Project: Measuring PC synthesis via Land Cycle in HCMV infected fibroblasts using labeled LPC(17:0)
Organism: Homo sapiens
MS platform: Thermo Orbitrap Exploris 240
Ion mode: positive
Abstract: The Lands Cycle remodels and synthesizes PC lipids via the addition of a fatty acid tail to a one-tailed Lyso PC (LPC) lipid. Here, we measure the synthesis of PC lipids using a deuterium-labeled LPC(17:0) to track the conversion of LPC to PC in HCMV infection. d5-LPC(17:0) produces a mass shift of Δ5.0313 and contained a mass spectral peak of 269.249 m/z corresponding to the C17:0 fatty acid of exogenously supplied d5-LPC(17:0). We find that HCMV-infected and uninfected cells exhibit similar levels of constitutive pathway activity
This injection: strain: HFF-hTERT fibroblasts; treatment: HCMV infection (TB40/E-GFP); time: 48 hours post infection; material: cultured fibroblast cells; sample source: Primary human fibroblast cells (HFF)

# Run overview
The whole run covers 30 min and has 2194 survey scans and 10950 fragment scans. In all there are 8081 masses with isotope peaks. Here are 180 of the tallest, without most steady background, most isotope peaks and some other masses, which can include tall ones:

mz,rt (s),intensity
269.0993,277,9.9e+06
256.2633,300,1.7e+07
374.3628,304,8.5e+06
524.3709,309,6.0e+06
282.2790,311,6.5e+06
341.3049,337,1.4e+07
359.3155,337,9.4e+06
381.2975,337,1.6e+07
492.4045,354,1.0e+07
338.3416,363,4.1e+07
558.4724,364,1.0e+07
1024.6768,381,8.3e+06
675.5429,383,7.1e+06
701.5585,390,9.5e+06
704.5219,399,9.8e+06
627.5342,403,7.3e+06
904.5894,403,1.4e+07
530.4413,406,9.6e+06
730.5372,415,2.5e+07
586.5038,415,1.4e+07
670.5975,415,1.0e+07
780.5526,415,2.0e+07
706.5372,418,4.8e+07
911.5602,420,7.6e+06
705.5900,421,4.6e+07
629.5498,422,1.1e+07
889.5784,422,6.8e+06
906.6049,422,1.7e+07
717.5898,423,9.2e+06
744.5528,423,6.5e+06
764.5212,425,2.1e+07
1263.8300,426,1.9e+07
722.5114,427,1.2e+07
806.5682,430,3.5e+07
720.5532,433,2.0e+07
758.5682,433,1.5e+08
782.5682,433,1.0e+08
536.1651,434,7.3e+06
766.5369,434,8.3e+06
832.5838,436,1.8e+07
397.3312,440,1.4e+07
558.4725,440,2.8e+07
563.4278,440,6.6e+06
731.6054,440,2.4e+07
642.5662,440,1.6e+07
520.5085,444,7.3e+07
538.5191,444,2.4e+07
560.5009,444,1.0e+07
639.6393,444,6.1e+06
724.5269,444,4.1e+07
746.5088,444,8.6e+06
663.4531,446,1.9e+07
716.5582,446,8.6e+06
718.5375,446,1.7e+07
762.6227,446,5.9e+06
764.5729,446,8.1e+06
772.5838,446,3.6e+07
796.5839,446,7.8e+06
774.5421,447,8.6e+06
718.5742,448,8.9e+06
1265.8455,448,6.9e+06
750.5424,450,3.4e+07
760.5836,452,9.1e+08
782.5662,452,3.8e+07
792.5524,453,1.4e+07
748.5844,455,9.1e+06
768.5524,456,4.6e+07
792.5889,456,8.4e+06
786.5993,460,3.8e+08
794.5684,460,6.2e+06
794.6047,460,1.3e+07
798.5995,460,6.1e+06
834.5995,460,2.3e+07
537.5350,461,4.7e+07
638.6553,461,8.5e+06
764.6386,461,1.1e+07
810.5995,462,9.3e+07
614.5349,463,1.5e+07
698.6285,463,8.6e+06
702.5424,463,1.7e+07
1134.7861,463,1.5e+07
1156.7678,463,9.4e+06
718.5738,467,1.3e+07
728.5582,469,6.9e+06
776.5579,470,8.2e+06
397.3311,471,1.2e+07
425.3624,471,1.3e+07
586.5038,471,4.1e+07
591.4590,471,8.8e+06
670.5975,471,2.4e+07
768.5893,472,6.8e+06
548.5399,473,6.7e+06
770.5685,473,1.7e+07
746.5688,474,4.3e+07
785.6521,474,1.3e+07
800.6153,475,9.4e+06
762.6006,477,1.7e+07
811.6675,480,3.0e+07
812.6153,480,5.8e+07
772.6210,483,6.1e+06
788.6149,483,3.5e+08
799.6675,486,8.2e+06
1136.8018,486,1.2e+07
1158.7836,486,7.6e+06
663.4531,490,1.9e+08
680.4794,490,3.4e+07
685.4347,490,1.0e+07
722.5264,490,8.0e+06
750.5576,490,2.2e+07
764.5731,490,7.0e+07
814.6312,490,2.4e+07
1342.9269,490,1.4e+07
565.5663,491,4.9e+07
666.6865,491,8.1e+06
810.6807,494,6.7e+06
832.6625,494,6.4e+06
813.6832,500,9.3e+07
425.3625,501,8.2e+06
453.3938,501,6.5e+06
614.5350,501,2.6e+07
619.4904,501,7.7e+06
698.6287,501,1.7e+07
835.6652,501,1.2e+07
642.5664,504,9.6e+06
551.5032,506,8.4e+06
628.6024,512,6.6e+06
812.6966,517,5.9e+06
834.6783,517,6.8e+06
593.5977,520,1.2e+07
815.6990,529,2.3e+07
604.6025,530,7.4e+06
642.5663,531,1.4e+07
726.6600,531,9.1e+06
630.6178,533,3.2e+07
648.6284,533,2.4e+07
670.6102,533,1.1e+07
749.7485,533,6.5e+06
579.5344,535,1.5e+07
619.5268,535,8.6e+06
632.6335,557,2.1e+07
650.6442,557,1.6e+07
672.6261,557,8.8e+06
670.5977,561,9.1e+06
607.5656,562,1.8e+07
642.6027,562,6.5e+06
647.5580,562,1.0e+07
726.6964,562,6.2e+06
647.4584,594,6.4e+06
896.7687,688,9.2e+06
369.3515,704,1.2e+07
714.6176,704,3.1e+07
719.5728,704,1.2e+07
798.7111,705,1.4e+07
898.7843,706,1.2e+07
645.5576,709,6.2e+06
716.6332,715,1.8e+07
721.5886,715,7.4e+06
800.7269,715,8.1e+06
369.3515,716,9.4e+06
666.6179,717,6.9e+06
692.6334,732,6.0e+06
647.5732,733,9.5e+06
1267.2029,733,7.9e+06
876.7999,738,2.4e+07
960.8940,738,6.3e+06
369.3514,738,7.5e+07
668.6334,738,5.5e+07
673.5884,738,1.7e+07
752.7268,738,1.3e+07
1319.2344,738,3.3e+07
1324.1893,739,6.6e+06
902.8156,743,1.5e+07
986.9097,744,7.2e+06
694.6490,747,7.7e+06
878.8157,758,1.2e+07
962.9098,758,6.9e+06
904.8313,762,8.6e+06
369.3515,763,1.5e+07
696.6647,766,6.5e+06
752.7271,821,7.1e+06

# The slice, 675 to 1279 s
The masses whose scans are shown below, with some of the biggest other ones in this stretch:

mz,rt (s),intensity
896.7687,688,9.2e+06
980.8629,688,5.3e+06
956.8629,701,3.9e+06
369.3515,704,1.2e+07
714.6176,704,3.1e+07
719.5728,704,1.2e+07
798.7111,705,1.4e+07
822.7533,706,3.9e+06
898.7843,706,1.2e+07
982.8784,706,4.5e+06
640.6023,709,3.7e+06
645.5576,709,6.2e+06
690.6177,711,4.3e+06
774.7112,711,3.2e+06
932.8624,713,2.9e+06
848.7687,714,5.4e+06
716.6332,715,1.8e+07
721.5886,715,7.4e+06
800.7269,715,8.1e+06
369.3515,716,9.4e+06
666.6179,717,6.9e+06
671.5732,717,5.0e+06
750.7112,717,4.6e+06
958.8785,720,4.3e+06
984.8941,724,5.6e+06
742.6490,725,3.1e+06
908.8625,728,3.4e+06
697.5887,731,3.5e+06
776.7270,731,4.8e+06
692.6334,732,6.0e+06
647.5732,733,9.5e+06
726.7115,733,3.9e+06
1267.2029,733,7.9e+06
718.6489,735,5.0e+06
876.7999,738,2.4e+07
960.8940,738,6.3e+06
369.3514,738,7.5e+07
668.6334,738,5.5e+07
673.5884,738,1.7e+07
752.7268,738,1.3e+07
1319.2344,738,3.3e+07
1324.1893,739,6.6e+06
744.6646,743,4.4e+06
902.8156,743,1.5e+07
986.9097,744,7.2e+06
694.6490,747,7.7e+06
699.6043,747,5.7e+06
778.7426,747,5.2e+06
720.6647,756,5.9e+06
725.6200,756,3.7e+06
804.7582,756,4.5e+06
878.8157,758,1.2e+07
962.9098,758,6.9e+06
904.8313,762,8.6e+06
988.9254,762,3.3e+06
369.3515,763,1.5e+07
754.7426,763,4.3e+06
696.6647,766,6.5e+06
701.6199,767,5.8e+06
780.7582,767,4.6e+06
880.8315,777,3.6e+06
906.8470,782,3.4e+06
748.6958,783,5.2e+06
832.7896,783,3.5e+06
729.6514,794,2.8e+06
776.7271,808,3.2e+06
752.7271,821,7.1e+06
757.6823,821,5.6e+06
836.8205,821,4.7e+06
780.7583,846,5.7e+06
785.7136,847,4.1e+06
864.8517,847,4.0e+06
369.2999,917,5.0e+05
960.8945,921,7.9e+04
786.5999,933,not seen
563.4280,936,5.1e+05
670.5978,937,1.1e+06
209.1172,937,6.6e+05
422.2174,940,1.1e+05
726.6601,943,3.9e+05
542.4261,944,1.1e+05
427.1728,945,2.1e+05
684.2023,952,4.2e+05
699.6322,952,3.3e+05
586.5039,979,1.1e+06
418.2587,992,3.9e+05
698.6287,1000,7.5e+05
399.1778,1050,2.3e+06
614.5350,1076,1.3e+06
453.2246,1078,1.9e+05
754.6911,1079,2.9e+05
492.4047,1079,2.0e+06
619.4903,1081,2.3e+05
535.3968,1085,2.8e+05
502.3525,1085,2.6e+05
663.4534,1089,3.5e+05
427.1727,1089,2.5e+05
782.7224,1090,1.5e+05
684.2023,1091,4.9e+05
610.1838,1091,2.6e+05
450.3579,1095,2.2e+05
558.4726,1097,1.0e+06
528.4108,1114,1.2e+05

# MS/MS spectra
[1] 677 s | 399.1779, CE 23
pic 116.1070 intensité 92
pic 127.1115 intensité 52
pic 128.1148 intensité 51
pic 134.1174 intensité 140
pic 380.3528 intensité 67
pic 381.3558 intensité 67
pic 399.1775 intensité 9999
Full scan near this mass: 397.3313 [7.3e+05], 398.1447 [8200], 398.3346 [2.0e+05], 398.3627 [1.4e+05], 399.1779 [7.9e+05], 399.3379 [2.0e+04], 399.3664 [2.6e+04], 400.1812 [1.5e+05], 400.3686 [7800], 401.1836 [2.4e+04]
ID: Best ion formula, uncertain: C21H28NaO6+. This ion alone may not settle the call.

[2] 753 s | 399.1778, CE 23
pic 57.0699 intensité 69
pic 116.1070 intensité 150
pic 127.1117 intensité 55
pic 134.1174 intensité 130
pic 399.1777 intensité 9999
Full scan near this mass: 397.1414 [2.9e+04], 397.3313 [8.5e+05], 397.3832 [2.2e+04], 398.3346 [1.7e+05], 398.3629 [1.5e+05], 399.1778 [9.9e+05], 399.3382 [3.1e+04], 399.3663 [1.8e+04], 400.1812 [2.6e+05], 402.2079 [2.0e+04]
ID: Best ion formula, uncertain: C21H28NaO6+. This ion alone may not settle the call.

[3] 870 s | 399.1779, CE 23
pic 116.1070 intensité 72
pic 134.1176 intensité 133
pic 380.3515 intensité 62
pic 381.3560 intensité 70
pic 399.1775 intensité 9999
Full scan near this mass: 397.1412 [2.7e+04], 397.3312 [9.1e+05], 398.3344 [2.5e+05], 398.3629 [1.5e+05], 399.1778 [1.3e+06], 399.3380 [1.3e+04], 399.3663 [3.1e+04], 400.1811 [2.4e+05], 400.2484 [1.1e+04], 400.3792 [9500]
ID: Best ion formula, uncertain: C21H28NaO6+. This ion alone may not settle the call.

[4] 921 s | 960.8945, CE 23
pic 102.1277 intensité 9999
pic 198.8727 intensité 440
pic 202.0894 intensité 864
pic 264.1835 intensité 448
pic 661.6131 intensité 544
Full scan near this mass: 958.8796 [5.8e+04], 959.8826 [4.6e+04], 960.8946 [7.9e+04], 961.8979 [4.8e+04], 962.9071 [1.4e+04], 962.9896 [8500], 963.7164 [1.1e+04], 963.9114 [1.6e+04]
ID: Ion formula C61H118NO6+; adduct and structure open. (p = 0.94).
Assigned peaks:
  661.6131: C43H81O4+

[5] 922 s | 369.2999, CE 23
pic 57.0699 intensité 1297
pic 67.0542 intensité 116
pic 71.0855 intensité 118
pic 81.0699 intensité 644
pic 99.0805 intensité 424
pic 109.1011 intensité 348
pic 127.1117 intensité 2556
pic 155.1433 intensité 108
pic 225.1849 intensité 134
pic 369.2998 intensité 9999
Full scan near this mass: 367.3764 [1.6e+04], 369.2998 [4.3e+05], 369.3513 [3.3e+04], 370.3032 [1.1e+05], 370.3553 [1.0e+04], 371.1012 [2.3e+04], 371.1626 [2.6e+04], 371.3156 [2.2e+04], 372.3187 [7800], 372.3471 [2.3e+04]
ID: Best ion formula, uncertain: C22H41O4+.
Assigned peaks:
  57.0699: C4H9+
  67.0542: C5H7+
  71.0855: C5H11+
  81.0699: C6H9+
  99.0805: C6H11O+
  109.1011: C8H13+
  127.1117: C8H15O+
  155.1433: C10H19O+
  225.1849: C14H25O2+
  369.2998: C22H41O4+ (precursor)

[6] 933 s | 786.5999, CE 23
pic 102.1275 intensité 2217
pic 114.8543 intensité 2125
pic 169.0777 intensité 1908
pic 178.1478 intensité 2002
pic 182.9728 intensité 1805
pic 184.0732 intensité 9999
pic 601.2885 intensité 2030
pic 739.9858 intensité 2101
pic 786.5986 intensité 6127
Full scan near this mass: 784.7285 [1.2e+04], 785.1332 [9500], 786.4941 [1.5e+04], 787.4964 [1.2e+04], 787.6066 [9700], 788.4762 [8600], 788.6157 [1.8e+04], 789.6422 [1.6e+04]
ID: PC 36:2, C44H84NO8P, [M+H]+; phosphatidylcholine by its class-specific fragments.
Assigned peaks:
  102.1275: C6H16N+
  184.0732: C5H15NO4P+
  786.5986: C44H85NO8P+ (precursor)

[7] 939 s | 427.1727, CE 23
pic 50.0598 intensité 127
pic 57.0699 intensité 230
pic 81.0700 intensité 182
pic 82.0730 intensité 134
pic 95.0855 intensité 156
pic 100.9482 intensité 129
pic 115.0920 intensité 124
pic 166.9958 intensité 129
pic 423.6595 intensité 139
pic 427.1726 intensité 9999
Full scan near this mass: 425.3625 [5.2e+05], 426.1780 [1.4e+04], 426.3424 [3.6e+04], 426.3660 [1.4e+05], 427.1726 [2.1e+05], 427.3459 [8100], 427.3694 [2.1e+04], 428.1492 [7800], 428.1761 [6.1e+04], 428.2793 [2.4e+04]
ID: Best ion formula, uncertain: C22H28NaO7+.

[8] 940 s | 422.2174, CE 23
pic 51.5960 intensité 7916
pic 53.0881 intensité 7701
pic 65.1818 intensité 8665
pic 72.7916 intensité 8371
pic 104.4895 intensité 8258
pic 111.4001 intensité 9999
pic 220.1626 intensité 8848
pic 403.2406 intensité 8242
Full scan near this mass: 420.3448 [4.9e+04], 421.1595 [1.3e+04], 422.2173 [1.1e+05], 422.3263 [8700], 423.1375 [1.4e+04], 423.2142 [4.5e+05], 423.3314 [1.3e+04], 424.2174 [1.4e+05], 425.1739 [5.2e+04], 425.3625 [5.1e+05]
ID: Best ion formula, uncertain: C22H32NO7+. This scan alone may not settle the call. Much of the strong signal is not assigned to this ion.

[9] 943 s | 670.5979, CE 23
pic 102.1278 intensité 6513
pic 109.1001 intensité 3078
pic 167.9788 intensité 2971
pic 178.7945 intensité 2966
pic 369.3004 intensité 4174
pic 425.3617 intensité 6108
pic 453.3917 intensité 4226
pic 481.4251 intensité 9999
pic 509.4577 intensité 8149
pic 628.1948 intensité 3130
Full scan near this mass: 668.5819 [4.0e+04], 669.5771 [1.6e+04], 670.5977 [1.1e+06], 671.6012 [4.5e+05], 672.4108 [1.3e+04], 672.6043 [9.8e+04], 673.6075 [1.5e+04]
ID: Ion formula C40H80NO6+; adduct and structure open. (p = 0.99).
Assigned peaks:
  369.3004: C22H41O4+
  425.3617: C26H49O4+
  481.4251: C30H57O4+
  509.4577: C32H61O4+

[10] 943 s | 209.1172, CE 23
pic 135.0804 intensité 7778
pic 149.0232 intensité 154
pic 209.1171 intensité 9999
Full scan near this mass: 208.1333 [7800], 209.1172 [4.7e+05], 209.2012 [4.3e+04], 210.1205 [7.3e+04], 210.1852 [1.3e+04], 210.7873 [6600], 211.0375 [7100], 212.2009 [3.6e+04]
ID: Ion C12H17O3+, likely [M+H]+ of C12H16O3; structure open. (p = 0.84).
Assigned peaks:
  135.0804: C9H11O+ (C3H6O2 lost)
  209.1171: C12H17O3+ (precursor)

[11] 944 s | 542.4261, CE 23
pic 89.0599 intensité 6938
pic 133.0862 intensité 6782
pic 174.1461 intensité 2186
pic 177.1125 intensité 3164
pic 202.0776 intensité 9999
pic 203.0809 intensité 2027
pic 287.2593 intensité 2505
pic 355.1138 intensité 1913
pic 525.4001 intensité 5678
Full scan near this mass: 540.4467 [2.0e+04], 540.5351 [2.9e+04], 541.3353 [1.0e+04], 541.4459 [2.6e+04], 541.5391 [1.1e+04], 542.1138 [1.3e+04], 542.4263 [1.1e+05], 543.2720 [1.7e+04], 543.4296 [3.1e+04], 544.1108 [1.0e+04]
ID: Ion formula C27H60NO9+; adduct and structure open. (p = 0.99). Likely class: Organooxygen compounds.
Assigned peaks:
  89.0599: C4H9O2+
  133.0862: C6H13O3+
  177.1125: C8H17O4+
  525.4001: C27H57O9+ (NH3 lost)

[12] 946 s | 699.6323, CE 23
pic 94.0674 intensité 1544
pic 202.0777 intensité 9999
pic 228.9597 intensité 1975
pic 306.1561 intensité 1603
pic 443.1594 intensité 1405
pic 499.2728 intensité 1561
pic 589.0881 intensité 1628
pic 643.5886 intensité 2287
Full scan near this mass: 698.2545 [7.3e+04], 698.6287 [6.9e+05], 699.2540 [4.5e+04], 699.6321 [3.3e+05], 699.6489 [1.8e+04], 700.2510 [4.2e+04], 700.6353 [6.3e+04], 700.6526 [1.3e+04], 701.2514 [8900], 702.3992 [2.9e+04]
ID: Best ion formula, uncertain: C42H84NO6+. The selected precursor is its M+1 isotope peak.

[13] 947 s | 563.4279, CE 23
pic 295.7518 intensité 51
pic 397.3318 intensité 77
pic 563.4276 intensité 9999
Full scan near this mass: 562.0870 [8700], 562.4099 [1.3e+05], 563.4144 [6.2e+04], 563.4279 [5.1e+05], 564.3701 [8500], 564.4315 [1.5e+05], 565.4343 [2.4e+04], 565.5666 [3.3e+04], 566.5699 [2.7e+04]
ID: Best ion formula, uncertain: C32H60NaO6+.
Assigned peaks:
  397.3318: C24H45O4+
  563.4276: C32H60NaO6+ (precursor)

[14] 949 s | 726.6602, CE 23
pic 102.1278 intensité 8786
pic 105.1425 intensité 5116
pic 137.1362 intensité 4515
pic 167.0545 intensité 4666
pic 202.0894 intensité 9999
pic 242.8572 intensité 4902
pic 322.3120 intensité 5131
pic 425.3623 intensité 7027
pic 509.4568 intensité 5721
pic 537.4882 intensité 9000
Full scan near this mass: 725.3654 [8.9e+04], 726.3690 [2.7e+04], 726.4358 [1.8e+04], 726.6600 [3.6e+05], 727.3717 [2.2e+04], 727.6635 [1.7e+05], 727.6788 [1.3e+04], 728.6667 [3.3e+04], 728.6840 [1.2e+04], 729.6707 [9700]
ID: Ion formula C44H88NO6+; adduct and structure open.

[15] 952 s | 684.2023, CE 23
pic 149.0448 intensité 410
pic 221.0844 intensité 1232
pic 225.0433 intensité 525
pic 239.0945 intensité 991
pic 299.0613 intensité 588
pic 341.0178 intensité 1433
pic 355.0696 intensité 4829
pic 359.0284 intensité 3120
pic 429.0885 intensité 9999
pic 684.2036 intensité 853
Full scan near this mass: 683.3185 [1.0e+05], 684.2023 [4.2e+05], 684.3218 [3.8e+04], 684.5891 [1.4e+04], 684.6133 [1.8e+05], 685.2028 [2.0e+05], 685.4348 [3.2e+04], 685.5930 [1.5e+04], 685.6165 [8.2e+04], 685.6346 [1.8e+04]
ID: Likely siloxane background ion. (p = 0.95)

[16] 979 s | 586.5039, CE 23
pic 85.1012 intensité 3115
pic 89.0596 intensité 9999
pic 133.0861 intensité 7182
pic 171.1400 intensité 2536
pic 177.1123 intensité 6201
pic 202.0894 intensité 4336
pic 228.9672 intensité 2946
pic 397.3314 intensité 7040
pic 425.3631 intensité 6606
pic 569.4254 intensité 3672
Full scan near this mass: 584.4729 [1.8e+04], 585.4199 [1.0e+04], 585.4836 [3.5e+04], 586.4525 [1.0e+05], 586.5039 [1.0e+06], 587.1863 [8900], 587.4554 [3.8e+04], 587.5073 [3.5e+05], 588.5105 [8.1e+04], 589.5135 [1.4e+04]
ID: Ion formula C34H68NO6+; adduct and structure open. (p = 1.00).
Assigned peaks:
  85.1012: C6H13+
  397.3314: C24H45O4+
  425.3631: C26H49O4+

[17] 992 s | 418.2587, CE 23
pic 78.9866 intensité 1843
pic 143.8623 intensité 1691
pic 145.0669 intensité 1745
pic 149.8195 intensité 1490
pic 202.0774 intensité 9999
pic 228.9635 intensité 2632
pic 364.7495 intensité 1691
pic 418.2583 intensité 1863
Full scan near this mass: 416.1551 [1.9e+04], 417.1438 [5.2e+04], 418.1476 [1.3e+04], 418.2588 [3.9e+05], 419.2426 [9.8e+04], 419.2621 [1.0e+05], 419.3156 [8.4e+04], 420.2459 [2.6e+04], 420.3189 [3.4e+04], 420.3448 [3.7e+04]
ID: Candidate ion formulas, none certain: C24H36NO5+, score 0.09. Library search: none.

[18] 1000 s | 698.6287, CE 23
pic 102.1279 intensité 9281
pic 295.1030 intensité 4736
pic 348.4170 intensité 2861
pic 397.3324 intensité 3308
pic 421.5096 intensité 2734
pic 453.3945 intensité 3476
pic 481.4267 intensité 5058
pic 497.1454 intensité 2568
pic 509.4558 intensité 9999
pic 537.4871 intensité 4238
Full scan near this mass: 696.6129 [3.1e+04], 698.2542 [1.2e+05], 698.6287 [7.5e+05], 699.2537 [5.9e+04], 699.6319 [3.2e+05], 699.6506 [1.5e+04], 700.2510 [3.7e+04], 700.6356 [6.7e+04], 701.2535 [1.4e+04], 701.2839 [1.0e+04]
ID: Ion formula C42H84NO6+; adduct and structure open. (p = 0.99).
Assigned peaks:
  453.3945: C28H53O4+
  509.4558: C32H61O4+
  537.4871: C34H65O4+

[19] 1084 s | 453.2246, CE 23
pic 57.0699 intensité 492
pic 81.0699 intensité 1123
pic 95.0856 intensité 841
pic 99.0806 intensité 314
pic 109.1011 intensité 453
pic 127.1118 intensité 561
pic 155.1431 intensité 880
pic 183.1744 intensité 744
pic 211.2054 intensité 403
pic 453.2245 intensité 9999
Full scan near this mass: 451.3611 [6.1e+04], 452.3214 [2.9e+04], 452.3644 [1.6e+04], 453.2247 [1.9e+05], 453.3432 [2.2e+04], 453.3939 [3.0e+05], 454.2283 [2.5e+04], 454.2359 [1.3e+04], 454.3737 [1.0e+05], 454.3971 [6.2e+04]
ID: Best ion formula, uncertain: C25H34NaO6+. This scan alone may not settle the call. (p = 0.72) The spectrum may be mixed.
Assigned peaks:
  57.0699: C4H9+
  81.0699: C6H9+
  95.0856: C7H11+
  99.0806: C6H11O+
  109.1011: C8H13+
  127.1118: C8H15O+
  155.1431: C10H19O+
  183.1744: C12H23O+
  211.2054: C14H27O+
  453.2245: C25H34NaO6+ (precursor)

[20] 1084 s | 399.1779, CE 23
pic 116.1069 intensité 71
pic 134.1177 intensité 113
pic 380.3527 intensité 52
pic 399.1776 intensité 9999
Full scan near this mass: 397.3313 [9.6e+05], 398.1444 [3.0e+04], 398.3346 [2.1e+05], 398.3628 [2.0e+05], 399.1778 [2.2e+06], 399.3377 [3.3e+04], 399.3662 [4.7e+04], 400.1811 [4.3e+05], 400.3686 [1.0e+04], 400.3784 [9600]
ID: Best ion formula, uncertain: C21H28NaO6+. This ion alone may not settle the call.

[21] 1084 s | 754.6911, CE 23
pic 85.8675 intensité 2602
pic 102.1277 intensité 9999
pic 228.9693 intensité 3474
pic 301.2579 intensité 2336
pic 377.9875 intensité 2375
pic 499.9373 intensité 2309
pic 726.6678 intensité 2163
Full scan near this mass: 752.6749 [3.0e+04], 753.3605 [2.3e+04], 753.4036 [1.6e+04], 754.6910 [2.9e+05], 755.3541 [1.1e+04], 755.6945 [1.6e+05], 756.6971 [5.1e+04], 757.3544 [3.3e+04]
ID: Best ion formula, uncertain: C46H92NO6+.

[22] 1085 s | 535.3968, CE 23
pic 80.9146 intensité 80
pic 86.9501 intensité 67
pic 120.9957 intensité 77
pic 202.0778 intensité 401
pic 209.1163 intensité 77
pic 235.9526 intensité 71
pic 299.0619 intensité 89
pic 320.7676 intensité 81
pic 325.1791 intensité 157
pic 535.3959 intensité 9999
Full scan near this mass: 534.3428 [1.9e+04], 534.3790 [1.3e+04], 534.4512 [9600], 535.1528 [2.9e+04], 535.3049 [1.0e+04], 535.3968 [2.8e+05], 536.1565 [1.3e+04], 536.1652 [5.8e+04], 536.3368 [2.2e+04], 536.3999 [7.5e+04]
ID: Best ion formula, uncertain: C30H56NaO6+. This ion alone may not settle the call.

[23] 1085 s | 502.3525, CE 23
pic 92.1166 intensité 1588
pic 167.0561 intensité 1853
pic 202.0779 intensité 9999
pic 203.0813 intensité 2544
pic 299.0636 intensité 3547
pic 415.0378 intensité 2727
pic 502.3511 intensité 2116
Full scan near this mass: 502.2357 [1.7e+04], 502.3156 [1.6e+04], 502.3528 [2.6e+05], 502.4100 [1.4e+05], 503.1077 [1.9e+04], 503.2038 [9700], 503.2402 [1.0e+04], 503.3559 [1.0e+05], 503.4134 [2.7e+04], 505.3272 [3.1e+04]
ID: Likely siloxane background ion. (p = 0.95)

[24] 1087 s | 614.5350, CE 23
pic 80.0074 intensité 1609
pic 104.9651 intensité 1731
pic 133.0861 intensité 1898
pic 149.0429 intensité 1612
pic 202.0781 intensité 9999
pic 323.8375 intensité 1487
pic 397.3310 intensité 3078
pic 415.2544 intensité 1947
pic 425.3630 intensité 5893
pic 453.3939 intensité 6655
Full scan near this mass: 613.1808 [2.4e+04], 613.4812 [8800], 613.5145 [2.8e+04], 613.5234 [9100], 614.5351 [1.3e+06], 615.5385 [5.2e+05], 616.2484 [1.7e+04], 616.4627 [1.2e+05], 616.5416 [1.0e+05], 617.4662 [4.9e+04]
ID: Ion formula C36H72NO6+; adduct and structure open.

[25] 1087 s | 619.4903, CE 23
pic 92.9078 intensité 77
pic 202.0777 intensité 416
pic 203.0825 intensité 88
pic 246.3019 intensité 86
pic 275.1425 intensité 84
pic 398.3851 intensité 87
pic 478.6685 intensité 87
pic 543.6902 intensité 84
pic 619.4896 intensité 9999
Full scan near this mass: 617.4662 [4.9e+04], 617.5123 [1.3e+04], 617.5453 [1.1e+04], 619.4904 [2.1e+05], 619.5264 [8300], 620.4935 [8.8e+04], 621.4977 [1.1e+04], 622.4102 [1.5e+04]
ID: Best ion formula, uncertain: C36H68NaO6+. This ion alone may not settle the call.

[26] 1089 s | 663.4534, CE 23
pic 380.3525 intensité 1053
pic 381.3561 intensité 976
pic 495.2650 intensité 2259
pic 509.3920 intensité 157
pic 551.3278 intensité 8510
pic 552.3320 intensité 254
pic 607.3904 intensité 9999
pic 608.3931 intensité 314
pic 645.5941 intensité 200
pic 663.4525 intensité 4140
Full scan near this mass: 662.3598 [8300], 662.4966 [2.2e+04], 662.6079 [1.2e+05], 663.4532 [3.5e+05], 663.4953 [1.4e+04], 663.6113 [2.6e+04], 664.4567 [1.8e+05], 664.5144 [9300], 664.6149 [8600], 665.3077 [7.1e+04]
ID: [M+H]+ of C42H63O4P, probably Tris(2,4-di-tert-butylphenyl)phosphate, CC(C)(C)c1ccc(OP(=O)(Oc2ccc(C(C)(C)C)cc2C(C)(C)C)Oc2ccc(C(C)(C)C)cc2C(C)(C)C)c(C(C)(C)C)c1. (p = 0.78).
Possible structures for C42H63O4P [M+H]+ (probability):
  Tris(2,4-di-tert-butylphenyl)phosphate, CC(C)(C)c1ccc(OP(=O)(Oc2ccc(C(C)(C)C)cc2C(C)(C)C)Oc2ccc(C(C)(C)C)cc2C(C)(C)C)c(C(C)(C)C)c1: 78%
  something else: 22%
Assigned peaks:
  495.2650: C30H40O4P+
  551.3278: C34H48O4P+
  607.3904: C38H56O4P+ (C4H8 lost)
  663.4525: C42H64O4P+ (precursor)

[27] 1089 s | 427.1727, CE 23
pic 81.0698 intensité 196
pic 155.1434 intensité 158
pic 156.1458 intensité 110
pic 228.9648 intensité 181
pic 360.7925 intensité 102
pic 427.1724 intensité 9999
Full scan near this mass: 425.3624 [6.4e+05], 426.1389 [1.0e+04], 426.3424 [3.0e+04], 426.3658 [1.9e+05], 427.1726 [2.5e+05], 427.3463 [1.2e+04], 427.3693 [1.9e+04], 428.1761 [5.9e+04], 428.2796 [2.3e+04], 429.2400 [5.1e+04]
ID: Best ion formula, uncertain: C22H28NaO7+. This ion alone may not settle the call.

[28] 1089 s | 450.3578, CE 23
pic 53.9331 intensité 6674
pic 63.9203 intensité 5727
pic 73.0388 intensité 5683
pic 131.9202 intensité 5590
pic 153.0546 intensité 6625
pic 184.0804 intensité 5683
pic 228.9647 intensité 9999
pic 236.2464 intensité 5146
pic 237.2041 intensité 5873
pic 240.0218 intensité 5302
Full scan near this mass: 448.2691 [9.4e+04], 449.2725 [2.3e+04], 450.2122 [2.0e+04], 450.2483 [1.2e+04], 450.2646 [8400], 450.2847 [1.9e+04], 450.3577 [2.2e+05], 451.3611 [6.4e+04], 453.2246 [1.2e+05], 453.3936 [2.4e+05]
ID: Best ion formula, uncertain: C27H48NO4+. This scan alone may not settle the call. Much of the strong signal is not assigned to this ion.

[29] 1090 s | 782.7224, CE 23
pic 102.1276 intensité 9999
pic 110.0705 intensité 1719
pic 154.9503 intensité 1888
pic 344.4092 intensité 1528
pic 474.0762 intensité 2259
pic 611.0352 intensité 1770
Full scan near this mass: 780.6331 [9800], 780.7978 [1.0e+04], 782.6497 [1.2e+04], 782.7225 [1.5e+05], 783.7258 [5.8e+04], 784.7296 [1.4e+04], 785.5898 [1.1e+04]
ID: Best ion formula, uncertain: C48H96NO6+. (p = 0.88)

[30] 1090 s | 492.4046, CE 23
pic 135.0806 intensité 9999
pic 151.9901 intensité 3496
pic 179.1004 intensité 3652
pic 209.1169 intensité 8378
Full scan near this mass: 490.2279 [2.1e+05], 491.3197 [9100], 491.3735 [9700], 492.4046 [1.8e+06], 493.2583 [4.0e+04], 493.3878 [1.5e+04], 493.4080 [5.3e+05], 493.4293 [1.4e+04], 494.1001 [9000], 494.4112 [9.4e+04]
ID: Best ion formula, uncertain: C30H54NO4+. This scan alone may not settle the call. (p = 0.70).
Assigned peaks:
  135.0806: C9H11O+
  209.1169: C12H17O3+

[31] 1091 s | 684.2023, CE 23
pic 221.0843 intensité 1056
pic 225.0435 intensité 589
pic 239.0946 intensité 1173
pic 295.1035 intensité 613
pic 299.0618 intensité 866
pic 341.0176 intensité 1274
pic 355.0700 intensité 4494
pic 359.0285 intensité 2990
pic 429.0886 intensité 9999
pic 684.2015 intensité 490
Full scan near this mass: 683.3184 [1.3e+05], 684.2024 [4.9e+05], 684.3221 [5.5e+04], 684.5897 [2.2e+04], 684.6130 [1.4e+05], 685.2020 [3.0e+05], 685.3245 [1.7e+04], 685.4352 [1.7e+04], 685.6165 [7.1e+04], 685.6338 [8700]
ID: Likely siloxane background ion. (p = 0.95)

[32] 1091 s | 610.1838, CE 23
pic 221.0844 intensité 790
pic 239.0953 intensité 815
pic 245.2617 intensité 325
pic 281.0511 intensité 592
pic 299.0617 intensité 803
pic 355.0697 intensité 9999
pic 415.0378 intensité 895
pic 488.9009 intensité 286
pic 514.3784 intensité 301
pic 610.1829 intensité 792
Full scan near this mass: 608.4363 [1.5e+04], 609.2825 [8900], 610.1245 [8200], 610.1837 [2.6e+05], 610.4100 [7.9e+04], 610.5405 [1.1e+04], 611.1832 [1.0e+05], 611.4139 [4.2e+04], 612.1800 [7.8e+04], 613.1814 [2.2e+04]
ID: Likely siloxane background ion. (p = 0.95)

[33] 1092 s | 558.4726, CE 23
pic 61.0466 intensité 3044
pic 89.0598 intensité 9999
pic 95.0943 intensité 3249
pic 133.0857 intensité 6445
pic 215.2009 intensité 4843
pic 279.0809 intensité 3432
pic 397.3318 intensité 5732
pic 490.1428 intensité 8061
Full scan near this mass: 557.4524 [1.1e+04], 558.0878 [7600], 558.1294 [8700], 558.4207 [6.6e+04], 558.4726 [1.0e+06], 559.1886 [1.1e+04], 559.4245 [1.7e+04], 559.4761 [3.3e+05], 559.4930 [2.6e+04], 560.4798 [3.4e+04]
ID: Ion C32H64NO6+, likely [M+NH4]+ of C32H60O6; structure open. (p = 0.96). Likely class: Glycerolipids.
Assigned peaks:
  215.2009: C13H27O2+
  397.3318: C24H45O4+

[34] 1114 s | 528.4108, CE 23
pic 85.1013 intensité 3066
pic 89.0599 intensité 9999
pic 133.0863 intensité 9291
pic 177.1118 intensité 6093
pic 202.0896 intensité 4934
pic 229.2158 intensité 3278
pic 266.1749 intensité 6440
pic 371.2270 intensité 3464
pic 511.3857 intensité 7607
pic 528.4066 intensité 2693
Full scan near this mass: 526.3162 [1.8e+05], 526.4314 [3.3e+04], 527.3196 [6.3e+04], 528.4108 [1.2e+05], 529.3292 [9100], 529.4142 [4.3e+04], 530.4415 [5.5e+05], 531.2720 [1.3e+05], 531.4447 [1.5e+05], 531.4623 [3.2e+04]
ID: Ion formula C26H58NO9+; adduct and structure open. (p = 0.98). Likely class: Organooxygen compounds.
Assigned peaks:
  85.1013: C6H13+
  89.0599: C4H9O2+
  133.0863: C6H13O3+
  177.1118: C8H17O4+
  229.2158: C14H29O2+
  266.1749: C15H24NO3+
  371.2270: C16H35O9+
  528.4066: C26H58NO9+ (precursor)

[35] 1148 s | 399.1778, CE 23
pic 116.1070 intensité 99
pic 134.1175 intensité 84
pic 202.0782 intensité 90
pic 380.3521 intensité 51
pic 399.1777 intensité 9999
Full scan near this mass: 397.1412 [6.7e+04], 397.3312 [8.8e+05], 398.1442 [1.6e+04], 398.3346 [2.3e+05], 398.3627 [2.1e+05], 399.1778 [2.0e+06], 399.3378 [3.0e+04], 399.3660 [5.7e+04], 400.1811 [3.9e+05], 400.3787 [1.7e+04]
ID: Best ion formula, uncertain: C21H28NaO6+. This ion alone may not settle the call.

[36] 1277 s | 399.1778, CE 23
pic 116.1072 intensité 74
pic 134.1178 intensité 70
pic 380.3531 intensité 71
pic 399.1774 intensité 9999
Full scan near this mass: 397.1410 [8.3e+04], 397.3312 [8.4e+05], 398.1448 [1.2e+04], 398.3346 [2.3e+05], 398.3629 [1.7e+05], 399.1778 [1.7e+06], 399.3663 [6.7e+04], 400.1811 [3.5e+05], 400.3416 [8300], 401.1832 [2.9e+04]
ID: Best ion formula, uncertain: C21H28NaO6+. This ion alone may not settle the call.

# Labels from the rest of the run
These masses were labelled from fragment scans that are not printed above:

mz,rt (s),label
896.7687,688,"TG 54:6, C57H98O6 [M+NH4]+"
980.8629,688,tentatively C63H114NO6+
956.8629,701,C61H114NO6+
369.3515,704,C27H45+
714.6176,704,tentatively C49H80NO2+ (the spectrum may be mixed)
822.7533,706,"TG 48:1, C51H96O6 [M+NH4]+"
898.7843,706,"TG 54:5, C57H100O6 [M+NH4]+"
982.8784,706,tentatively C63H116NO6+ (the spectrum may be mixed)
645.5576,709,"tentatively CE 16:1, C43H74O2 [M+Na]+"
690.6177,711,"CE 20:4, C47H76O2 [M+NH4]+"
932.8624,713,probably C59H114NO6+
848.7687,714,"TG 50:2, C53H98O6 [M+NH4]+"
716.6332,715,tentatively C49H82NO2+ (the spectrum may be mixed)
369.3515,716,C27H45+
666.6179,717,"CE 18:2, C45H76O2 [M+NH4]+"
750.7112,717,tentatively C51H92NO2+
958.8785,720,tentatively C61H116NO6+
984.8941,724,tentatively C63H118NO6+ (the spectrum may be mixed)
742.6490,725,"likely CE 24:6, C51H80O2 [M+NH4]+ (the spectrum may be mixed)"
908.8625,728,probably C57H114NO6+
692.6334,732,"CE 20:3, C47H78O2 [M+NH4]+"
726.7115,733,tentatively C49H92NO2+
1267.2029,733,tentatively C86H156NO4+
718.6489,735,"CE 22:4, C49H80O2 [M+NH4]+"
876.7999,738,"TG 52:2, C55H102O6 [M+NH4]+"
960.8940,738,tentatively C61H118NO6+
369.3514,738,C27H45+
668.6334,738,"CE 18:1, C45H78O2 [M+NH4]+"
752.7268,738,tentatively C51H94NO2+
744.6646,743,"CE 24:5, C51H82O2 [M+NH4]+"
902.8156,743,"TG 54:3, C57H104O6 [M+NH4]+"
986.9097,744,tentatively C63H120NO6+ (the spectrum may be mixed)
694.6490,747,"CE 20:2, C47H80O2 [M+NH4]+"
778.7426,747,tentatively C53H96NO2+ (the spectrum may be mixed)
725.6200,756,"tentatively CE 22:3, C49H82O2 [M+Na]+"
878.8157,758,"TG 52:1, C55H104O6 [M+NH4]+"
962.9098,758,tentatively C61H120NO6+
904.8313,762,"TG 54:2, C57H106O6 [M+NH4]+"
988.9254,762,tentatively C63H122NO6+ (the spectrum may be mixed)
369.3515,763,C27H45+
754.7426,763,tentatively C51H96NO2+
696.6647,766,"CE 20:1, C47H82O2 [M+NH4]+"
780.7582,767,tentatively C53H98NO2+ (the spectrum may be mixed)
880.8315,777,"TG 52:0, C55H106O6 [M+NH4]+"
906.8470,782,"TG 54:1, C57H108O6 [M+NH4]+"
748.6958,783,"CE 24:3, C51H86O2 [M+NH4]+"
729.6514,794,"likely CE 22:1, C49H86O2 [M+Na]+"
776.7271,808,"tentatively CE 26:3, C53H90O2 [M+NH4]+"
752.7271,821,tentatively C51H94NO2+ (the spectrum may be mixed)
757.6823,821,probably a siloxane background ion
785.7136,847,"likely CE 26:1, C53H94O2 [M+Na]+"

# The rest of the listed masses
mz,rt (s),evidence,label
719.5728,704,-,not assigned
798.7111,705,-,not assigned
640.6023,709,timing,probably [M+NH4]+ of the molecule that gives 645.5576 (tentatively CE 16:1)
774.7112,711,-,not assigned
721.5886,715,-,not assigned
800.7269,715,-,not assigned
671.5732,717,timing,probably [M+Na]+ of the molecule that gives 666.6179 (CE 18:2)
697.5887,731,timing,probably [M+Na]+ of the molecule that gives 692.6334 (CE 20:3)
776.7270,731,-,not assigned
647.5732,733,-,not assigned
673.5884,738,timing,probably [M+Na]+ of the molecule that gives 668.6334 (CE 18:1)
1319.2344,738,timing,probably [2M+NH4]+ of the molecule that gives 668.6334 (CE 18:1)
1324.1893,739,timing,probably [2M+Na]+ of the molecule that gives 668.6334 (CE 18:1)
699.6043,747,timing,probably [M+Na]+ of the molecule that gives 694.6490 (CE 20:2)
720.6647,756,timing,probably [M+NH4]+ of the molecule that gives 725.6200 (tentatively CE 22:3)
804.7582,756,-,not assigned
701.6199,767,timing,probably [M+Na]+ of the molecule that gives 696.6647 (CE 20:1)
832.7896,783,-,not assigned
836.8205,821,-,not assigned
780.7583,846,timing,probably [M+NH4]+ of the molecule that gives 785.7136 (likely CE 26:1)
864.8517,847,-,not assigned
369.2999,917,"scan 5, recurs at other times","tentatively C22H41O4+ (perhaps background, or a peak's tail)"
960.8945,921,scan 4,C61H118NO6+
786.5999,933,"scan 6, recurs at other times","PC 36:2, C44H84NO8P [M+H]+ (not in the survey scan, so doubtful) (perhaps background, or a peak's tail)"
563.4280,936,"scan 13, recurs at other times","tentatively C32H60NaO6+ (perhaps background, or a peak's tail)"
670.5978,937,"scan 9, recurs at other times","C40H80NO6+ (perhaps background, or a peak's tail)"
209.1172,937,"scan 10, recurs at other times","probably C12H16O3 [M+H]+ (perhaps background, or a peak's tail)"
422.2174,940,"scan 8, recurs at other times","tentatively C22H32NO7+ (the spectrum may be mixed) (perhaps background, or a peak's tail)"
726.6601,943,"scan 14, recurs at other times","probably C44H88NO6+ (perhaps background, or a peak's tail)"
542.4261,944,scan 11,C27H60NO9+
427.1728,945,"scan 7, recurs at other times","tentatively C22H28NaO7+ (perhaps background, or a peak's tail)"
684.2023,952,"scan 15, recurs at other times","probably a siloxane background ion (perhaps background, or a peak's tail)"
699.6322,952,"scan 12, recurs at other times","perhaps an isotope peak of C42H84NO6+ (perhaps background, or a peak's tail)"
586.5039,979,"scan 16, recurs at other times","C34H68NO6+ (perhaps background, or a peak's tail)"
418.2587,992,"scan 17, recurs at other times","not assigned (perhaps background, or a peak's tail)"
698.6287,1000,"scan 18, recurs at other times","C42H84NO6+ (perhaps background, or a peak's tail)"
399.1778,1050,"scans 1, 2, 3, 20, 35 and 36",tentatively C21H28NaO6+
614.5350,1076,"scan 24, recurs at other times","probably C36H72NO6+ (perhaps background, or a peak's tail)"
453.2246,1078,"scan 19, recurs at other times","tentatively C25H34NaO6+ (the spectrum may be mixed) (perhaps background, or a peak's tail)"
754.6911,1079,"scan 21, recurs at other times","tentatively C46H92NO6+ (perhaps background, or a peak's tail)"
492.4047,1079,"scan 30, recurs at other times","tentatively C30H54NO4+ (perhaps background, or a peak's tail)"
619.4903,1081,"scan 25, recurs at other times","tentatively C36H68NaO6+ (perhaps background, or a peak's tail)"
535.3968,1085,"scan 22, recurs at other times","tentatively C30H56NaO6+ (perhaps background, or a peak's tail)"
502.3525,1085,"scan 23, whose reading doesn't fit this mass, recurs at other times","not assigned (perhaps background, or a peak's tail)"
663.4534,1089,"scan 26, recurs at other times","likely Tris(2,4-di-tert-butylphenyl)phosphate, C42H63O4P [M+H]+, usually a lab contaminant (perhaps background, or a peak's tail)"
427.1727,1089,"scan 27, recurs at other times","tentatively C22H28NaO7+ (perhaps background, or a peak's tail)"
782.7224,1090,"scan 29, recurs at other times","tentatively C48H96NO6+ (perhaps background, or a peak's tail)"
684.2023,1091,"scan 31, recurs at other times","probably a siloxane background ion (perhaps background, or a peak's tail)"
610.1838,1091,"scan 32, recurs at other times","probably a siloxane background ion (perhaps background, or a peak's tail)"
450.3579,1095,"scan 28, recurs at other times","tentatively C27H48NO4+ (the spectrum may be mixed) (perhaps background, or a peak's tail)"
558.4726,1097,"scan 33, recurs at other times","probably C32H60O6 [M+NH4]+ (perhaps background, or a peak's tail)"
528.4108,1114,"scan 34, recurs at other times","C26H58NO9+ (perhaps background, or a peak's tail)"

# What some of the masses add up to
- At 709 s, 2 masses probably come from one molecule, tentatively CE 16:1 (C43H74O2): 645.5576 [M+Na]+ and 640.6023 [M+NH4]+.
- At 717 s, 2 masses probably come from one molecule, CE 18:2 (C45H76O2): 666.6179 [M+NH4]+ and 671.5732 [M+Na]+.
- At 732 s, 2 masses probably come from one molecule, CE 20:3 (C47H78O2): 692.6334 [M+NH4]+ and 697.5887 [M+Na]+.
- At 738 s, 4 masses probably come from one molecule, CE 18:1 (C45H78O2): 668.6334 [M+NH4]+, 673.5884 [M+Na]+, 1324.1893 [2M+Na]+ and 1319.2344 [2M+NH4]+.
- At 747 s, 2 masses probably come from one molecule, CE 20:2 (C47H80O2): 694.6490 [M+NH4]+ and 699.6043 [M+Na]+.
- At 756 s, 2 masses probably come from one molecule, tentatively CE 22:3 (C49H82O2): 725.6200 [M+Na]+ and 720.6647 [M+NH4]+.
- At 766 s, 2 masses probably come from one molecule, CE 20:1 (C47H82O2): 696.6647 [M+NH4]+ and 701.6199 [M+Na]+.
- At 847 s, 2 masses probably come from one molecule, likely CE 26:1 (C53H94O2): 785.7136 [M+Na]+ and 780.7583 [M+NH4]+.